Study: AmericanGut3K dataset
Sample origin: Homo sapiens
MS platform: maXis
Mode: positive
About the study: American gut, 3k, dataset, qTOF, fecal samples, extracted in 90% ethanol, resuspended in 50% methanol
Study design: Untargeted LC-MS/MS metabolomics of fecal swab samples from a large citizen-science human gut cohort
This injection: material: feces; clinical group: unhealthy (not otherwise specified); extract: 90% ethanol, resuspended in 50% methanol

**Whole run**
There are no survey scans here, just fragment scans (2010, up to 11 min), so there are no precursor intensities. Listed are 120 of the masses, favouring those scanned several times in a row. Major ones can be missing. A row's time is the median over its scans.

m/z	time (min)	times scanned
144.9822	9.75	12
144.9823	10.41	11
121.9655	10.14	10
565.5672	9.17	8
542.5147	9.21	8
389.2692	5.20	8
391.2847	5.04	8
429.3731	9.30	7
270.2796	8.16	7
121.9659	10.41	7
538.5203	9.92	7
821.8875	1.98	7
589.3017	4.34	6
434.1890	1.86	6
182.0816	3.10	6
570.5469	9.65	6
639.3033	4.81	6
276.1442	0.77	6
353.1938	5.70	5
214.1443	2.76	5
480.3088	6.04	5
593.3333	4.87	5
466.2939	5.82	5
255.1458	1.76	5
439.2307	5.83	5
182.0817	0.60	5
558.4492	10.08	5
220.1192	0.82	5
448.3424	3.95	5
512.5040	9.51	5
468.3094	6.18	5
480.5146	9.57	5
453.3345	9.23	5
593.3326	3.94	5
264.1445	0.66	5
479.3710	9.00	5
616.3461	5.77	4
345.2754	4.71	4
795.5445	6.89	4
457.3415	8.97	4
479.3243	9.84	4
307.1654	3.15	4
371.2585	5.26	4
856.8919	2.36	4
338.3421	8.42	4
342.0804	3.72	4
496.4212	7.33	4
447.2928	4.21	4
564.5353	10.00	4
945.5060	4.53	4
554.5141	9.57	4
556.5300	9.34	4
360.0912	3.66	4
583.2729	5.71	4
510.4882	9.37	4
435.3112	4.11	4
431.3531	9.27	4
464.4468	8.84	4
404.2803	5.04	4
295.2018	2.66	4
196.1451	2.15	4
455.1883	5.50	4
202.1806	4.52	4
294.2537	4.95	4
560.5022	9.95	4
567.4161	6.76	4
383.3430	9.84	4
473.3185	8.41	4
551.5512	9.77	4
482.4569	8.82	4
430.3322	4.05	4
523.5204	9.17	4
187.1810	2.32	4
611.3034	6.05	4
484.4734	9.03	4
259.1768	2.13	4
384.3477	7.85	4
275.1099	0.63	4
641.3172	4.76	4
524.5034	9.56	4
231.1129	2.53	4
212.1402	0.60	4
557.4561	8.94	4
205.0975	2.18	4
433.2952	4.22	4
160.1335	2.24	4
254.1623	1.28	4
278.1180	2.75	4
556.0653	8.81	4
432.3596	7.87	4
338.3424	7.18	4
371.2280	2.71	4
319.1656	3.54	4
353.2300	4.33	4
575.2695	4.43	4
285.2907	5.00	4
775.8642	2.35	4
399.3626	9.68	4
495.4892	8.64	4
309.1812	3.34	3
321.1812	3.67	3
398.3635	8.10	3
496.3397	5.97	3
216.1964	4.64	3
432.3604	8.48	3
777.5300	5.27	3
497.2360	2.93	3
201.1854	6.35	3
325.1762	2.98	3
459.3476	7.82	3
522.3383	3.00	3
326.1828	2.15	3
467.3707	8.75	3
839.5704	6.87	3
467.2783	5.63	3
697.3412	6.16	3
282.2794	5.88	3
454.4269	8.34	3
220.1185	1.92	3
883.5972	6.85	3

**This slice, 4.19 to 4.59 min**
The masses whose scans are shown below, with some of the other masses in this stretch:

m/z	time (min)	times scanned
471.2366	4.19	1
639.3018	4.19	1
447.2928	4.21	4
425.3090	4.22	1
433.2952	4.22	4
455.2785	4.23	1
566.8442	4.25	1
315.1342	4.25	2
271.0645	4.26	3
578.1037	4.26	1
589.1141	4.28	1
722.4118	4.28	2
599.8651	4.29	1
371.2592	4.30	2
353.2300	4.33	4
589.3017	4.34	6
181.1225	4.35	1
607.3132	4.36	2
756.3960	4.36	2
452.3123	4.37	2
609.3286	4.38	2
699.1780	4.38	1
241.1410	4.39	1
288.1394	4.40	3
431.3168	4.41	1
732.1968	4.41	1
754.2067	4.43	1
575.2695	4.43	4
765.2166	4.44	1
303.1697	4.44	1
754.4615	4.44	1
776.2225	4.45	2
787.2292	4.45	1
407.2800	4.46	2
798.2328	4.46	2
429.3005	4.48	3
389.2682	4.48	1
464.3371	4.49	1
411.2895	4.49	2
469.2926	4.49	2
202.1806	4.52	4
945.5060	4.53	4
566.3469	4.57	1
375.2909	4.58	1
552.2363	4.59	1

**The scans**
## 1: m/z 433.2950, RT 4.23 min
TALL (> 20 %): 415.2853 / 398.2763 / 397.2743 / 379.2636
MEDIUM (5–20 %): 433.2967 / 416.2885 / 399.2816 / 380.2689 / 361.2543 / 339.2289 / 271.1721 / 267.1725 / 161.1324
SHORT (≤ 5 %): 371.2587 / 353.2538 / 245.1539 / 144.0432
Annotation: The ion is C26H41O5+. (p = 0.99)

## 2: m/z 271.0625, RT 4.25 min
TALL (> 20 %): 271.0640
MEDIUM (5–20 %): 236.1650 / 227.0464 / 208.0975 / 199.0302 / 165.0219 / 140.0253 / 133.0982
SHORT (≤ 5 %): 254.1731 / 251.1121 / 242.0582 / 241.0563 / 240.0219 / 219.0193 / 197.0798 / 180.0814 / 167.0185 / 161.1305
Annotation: Tentative composition C15H12ClN2O+. This scan alone may not settle the call.

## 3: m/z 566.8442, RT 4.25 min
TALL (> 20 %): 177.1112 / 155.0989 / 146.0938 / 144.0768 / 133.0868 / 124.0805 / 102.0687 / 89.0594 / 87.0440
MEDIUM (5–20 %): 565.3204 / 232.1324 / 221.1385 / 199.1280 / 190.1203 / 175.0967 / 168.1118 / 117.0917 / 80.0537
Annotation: Small ions: 144.0768 C5H10N3O2+, 89.0594 C4H9O2+, 87.0440 C4H7O2+. Commonly read as 89.0594 (polyethylene glycol unit), though other structures fit.

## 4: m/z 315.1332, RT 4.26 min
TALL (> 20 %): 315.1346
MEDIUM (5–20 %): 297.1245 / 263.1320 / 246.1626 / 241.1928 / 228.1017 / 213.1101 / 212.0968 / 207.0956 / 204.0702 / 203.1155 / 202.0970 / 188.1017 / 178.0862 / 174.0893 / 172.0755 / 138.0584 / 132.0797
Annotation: Tentative composition C17H19N2O4+. This scan alone may not settle the call.

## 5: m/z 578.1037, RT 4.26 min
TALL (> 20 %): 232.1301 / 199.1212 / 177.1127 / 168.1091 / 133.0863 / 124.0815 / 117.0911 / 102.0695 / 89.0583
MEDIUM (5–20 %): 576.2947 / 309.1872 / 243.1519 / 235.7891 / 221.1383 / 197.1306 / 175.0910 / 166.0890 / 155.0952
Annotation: Small ions: 133.0863 C6H13O3+, 117.0911 C6H13O2+. Commonly read as 133.0863 (polyethylene glycol unit), though other structures fit.

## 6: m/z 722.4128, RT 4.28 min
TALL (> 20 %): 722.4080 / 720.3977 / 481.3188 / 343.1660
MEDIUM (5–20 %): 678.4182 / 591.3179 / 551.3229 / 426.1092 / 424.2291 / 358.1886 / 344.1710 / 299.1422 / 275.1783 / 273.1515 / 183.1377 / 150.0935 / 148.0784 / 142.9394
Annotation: No annotation.

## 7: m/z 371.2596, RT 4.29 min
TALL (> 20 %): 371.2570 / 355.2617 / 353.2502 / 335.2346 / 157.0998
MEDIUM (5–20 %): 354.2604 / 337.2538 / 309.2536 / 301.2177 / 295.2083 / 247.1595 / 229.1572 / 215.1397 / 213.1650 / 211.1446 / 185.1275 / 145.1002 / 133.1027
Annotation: The ion is C24H35O3+. This scan alone may not settle the call.

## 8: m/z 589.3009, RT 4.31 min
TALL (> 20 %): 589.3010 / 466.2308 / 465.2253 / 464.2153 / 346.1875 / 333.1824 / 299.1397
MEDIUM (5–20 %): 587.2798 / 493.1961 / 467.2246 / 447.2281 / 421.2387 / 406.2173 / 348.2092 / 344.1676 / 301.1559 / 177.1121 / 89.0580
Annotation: Tentative composition C33H41N4O6+. (p = 0.85) Likely class: Tetrapyrroles and derivatives. This scan alone may not settle the call.

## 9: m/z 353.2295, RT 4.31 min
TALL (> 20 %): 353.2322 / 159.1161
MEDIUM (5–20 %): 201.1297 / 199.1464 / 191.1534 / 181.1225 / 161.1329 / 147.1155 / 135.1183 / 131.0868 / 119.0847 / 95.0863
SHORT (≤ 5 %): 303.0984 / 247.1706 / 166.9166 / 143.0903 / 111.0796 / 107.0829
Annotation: Small ions: 161.1329 C12H17+, 159.1161 C12H15+.

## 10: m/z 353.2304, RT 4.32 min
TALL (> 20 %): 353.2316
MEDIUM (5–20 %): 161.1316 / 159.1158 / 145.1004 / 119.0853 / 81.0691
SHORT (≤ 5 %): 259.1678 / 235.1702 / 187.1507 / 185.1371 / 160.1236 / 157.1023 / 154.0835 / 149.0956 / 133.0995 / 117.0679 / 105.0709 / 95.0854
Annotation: Small ions: 119.0853 C9H11+, 95.0854 C7H11+.

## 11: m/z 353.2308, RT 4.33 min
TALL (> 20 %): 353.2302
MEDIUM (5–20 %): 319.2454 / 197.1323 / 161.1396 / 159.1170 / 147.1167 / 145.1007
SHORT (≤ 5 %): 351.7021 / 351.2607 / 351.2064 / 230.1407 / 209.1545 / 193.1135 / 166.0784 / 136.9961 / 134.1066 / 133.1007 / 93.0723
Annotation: Tentative composition C20H33O5+. This scan alone may not settle the call.

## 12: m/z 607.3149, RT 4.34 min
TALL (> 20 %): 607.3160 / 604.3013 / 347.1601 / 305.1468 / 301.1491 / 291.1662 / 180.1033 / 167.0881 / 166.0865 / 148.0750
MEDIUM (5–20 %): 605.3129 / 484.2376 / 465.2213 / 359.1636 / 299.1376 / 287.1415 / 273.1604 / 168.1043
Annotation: Small ions: 166.0865 C9H12NO2+.

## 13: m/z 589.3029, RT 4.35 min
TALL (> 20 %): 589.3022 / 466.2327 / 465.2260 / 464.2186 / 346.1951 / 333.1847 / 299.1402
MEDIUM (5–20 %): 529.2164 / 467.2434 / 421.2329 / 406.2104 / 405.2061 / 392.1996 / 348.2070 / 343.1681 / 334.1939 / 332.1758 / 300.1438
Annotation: C33H41N4O6+; most likely C33H40N4O6 as [M+H]+. No structure assigned. (p = 0.82). Likely class: Tetrapyrroles and derivatives.
Structure candidates for C33H40N4O6 [M+H]+, most likely first: 13% CC=C1C(=CC2=NC(=Cc3[nH]c(CC4NC(=O)C(CC)=C4C)c(C)c3CCC(=O)O)C(CCC(=O)O)=C2C)NC(=O)C1C (in silico) | 87% none of these

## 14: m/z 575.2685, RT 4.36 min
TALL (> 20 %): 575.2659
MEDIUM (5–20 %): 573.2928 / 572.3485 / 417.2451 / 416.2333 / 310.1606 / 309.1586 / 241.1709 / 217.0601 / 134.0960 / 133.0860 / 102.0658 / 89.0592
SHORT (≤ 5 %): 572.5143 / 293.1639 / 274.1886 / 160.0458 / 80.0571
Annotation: Small ions: 134.0960 C9H12N+, 133.0860 C6H13O3+, 102.0658 C3H8N3O+, 89.0592 C4H9O2+. Commonly read as 133.0860 (polyethylene glycol unit), 89.0592 (polyethylene glycol unit), though other structures fit.

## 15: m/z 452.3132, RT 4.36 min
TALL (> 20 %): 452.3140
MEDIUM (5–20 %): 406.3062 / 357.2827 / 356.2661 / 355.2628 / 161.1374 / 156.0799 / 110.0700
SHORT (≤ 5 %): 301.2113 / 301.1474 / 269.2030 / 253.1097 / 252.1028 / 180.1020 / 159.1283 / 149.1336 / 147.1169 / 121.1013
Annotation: Tentative composition C24H42N3O5+. This scan alone may not settle the call.

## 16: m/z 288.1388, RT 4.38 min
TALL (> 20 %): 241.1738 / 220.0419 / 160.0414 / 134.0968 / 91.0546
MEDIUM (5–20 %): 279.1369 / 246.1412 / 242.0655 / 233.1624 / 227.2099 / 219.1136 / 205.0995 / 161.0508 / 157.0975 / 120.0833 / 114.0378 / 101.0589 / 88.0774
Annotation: Small ions: 157.0975 C7H13N2O2+, 134.0968 C9H12N+, 91.0546 C7H7+. Commonly read as 91.0546 (benzyl or tropylium), though other structures fit.

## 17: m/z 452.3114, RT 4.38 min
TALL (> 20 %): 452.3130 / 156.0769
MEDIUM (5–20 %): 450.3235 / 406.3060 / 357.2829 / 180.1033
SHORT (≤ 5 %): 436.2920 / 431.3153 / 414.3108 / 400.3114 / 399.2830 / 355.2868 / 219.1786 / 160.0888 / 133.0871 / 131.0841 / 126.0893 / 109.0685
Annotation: Tentative composition C24H42N3O5+. This scan alone may not settle the call.

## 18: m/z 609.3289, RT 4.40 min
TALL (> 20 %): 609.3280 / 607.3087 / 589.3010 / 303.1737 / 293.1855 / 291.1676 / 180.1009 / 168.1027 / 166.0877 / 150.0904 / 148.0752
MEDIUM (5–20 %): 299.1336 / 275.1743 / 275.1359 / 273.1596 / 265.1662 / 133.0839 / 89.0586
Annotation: C33H45N4O7+; most likely C33H44N4O7 as [M+H]+. No structure assigned. (p = 0.80)

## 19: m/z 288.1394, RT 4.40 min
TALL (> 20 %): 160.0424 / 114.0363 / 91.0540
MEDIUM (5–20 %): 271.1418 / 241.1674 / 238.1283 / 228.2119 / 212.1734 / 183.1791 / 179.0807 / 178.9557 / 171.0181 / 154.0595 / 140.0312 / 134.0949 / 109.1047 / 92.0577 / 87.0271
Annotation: Small ions: 91.0540 C7H7+. Commonly read as 91.0540 (benzyl or tropylium), though other structures fit.

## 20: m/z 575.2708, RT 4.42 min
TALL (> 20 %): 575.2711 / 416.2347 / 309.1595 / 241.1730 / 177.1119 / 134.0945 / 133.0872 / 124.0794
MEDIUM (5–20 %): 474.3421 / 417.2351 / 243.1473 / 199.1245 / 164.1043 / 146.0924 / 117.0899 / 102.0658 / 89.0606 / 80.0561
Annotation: Small ions: 146.0924 C5H12N3O2+, 102.0658 C3H8N3O+.

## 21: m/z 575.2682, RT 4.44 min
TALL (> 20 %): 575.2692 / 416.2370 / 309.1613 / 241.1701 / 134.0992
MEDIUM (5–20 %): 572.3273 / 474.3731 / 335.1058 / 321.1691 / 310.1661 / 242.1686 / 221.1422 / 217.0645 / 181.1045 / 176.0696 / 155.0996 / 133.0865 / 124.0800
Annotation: Small ions: 133.0865 C6H13O3+. Commonly read as 133.0865 (polyethylene glycol unit), though other structures fit.

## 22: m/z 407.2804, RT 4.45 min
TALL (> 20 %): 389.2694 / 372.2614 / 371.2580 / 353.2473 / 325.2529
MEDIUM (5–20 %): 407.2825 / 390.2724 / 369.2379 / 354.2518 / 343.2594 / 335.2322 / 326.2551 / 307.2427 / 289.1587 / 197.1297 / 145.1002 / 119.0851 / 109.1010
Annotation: [M+H]+ of C24H38O5; probably 3-alpha-7-beta-12-keto, CC(CCC(=O)O)C1CCC2C3C(O)CC4CC(O)CCC4(C)C3CC(=O)C12C or a near isomer. (p = 0.76). Likely class: Steroids and steroid derivatives.
Structure candidates for C24H38O5 [M+H]+, most likely first: 24% 3-alpha-7-beta-12-keto, CC(CCC(=O)O)C1CCC2C3C(O)CC4CC(O)CCC4(C)C3CC(=O)C12C | 9% CC(CCC(=O)O)C1CCC2C3C(=O)CC4CC(O)CCC4(C)C3C(O)CC12C | 8% 3alpha,12beta-Dihydroxy-11-oxo-5beta-cholan-24-oic Acid, CC(CCC(=O)O)C1CCC2C3CCC4CC(O)CCC4(C)C3C(=O)C(O)C12C | 3% CC(CCC(=O)O)C1CC(=O)C2C3CCC4CC(O)CCC4(C)C3CC(O)C12C | 56% none of these

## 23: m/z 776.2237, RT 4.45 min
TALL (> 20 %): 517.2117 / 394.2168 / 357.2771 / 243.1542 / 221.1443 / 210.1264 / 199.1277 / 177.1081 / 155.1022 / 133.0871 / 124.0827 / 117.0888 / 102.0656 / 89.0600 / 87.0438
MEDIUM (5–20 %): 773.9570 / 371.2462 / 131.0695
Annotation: Small ions: 102.0656 C3H8N3O+, 89.0600 C4H9O2+, 87.0438 C4H7O2+. Commonly read as 89.0600 (polyethylene glycol unit), though other structures fit.

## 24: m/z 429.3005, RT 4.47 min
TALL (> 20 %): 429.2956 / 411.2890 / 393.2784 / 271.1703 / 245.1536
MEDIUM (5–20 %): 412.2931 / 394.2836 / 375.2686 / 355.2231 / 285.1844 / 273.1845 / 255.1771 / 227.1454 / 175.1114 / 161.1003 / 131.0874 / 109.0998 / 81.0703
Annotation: Tentative formulas, best first: C27H41O4+, score 0.96. Mass differences fit H2O to 411.2890, 2 H2O to 393.2784, 3 H2O to 375.2686. Small ions: 81.0703 C6H9+.

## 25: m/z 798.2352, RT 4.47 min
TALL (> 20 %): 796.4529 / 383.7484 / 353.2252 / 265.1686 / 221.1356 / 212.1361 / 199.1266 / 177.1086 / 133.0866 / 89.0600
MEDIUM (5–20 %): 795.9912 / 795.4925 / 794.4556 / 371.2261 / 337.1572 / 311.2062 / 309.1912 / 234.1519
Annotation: Small ions: 89.0600 C4H9O2+. Commonly read as 89.0600 (polyethylene glycol unit), though other structures fit.

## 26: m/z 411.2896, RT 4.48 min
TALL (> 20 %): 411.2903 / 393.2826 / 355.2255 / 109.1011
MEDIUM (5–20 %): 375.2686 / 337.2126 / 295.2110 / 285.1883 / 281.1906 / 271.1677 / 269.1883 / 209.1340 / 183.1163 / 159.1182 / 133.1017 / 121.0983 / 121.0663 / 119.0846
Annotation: C27H39O3+; most likely C27H38O3 as [M+H]+. No structure assigned.

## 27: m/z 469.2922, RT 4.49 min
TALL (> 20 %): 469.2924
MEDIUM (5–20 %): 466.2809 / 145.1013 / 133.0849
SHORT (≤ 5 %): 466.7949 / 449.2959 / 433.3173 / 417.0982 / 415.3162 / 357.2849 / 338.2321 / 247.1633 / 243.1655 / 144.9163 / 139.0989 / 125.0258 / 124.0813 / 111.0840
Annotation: The ion is C27H42NaO5+. This ion alone may not settle the call.

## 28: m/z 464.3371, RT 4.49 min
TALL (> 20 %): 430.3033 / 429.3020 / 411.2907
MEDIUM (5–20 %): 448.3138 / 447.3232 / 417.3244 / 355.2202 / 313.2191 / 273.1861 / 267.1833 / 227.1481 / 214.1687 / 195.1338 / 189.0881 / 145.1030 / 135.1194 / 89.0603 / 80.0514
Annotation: Tentative composition C27H46NO5+.

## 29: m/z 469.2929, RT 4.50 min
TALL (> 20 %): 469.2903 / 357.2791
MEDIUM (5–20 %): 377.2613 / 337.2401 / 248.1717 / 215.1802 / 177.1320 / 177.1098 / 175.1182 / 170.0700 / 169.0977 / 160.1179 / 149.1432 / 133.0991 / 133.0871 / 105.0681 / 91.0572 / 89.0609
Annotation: The ion is C27H42NaO5+. This ion alone may not settle the call.

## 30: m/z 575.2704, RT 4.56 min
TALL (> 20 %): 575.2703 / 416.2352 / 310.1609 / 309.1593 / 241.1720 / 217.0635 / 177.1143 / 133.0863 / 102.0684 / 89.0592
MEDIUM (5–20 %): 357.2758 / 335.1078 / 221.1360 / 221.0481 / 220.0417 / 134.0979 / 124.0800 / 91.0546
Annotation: Small ions: 133.0863 C6H13O3+, 91.0546 C7H7+, 89.0592 C4H9O2+. Commonly read as 133.0863 (polyethylene glycol unit), 91.0546 (benzyl or tropylium), 89.0592 (polyethylene glycol unit), though other structures fit.

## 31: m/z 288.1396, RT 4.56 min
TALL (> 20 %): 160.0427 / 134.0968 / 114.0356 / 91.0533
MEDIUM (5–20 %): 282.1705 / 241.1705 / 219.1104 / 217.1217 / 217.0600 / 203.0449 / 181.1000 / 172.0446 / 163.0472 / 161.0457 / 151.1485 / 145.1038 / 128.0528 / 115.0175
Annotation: Small ions: 151.1485 C11H19+, 134.0968 C9H12N+.

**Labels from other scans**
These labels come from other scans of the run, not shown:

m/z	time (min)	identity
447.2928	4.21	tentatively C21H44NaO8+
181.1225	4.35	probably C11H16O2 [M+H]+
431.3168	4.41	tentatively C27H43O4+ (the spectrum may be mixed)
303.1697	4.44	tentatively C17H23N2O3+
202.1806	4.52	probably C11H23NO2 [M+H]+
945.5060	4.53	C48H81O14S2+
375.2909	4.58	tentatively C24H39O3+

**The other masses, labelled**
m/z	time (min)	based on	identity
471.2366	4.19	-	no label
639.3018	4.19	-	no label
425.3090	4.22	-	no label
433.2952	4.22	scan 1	C26H41O5+
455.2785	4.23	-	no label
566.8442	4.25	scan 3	no label
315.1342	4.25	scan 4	tentatively C17H19N2O4+
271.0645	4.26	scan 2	tentatively C15H12ClN2O+
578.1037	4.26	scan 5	no label
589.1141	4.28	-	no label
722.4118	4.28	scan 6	no label
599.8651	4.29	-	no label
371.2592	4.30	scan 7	probably C24H35O3+
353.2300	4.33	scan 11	tentatively C20H33O5+
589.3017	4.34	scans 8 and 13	probably C33H40N4O6 [M+H]+
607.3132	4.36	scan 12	no label
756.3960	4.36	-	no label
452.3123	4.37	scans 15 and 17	tentatively C24H42N3O5+
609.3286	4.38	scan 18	probably C33H44N4O7 [M+H]+
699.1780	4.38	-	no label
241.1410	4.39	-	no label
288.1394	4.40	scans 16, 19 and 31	no label
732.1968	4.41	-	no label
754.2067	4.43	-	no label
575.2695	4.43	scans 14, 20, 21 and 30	no label
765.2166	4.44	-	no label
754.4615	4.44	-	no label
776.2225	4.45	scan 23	no label
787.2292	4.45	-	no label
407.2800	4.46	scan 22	likely 3-alpha-7-beta-12-keto or an isomer, C24H38O5 [M+H]+
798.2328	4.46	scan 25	no label
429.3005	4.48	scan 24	no label
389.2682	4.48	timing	probably [M+H-H2O]+ of the molecule that gives 407.2800 (likely 3-alpha-7-beta-12-keto or an isomer)
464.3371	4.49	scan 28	tentatively C27H46NO5+
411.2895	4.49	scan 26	probably C27H38O3 [M+H]+
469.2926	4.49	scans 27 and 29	probably C27H42NaO5+
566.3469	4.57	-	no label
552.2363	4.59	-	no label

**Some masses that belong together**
- At 4.46 min, 2 masses probably come from one molecule, likely 3-alpha-7-beta-12-keto or an isomer (C24H38O5): 407.2800 [M+H]+ and 389.2682 [M+H-H2O]+.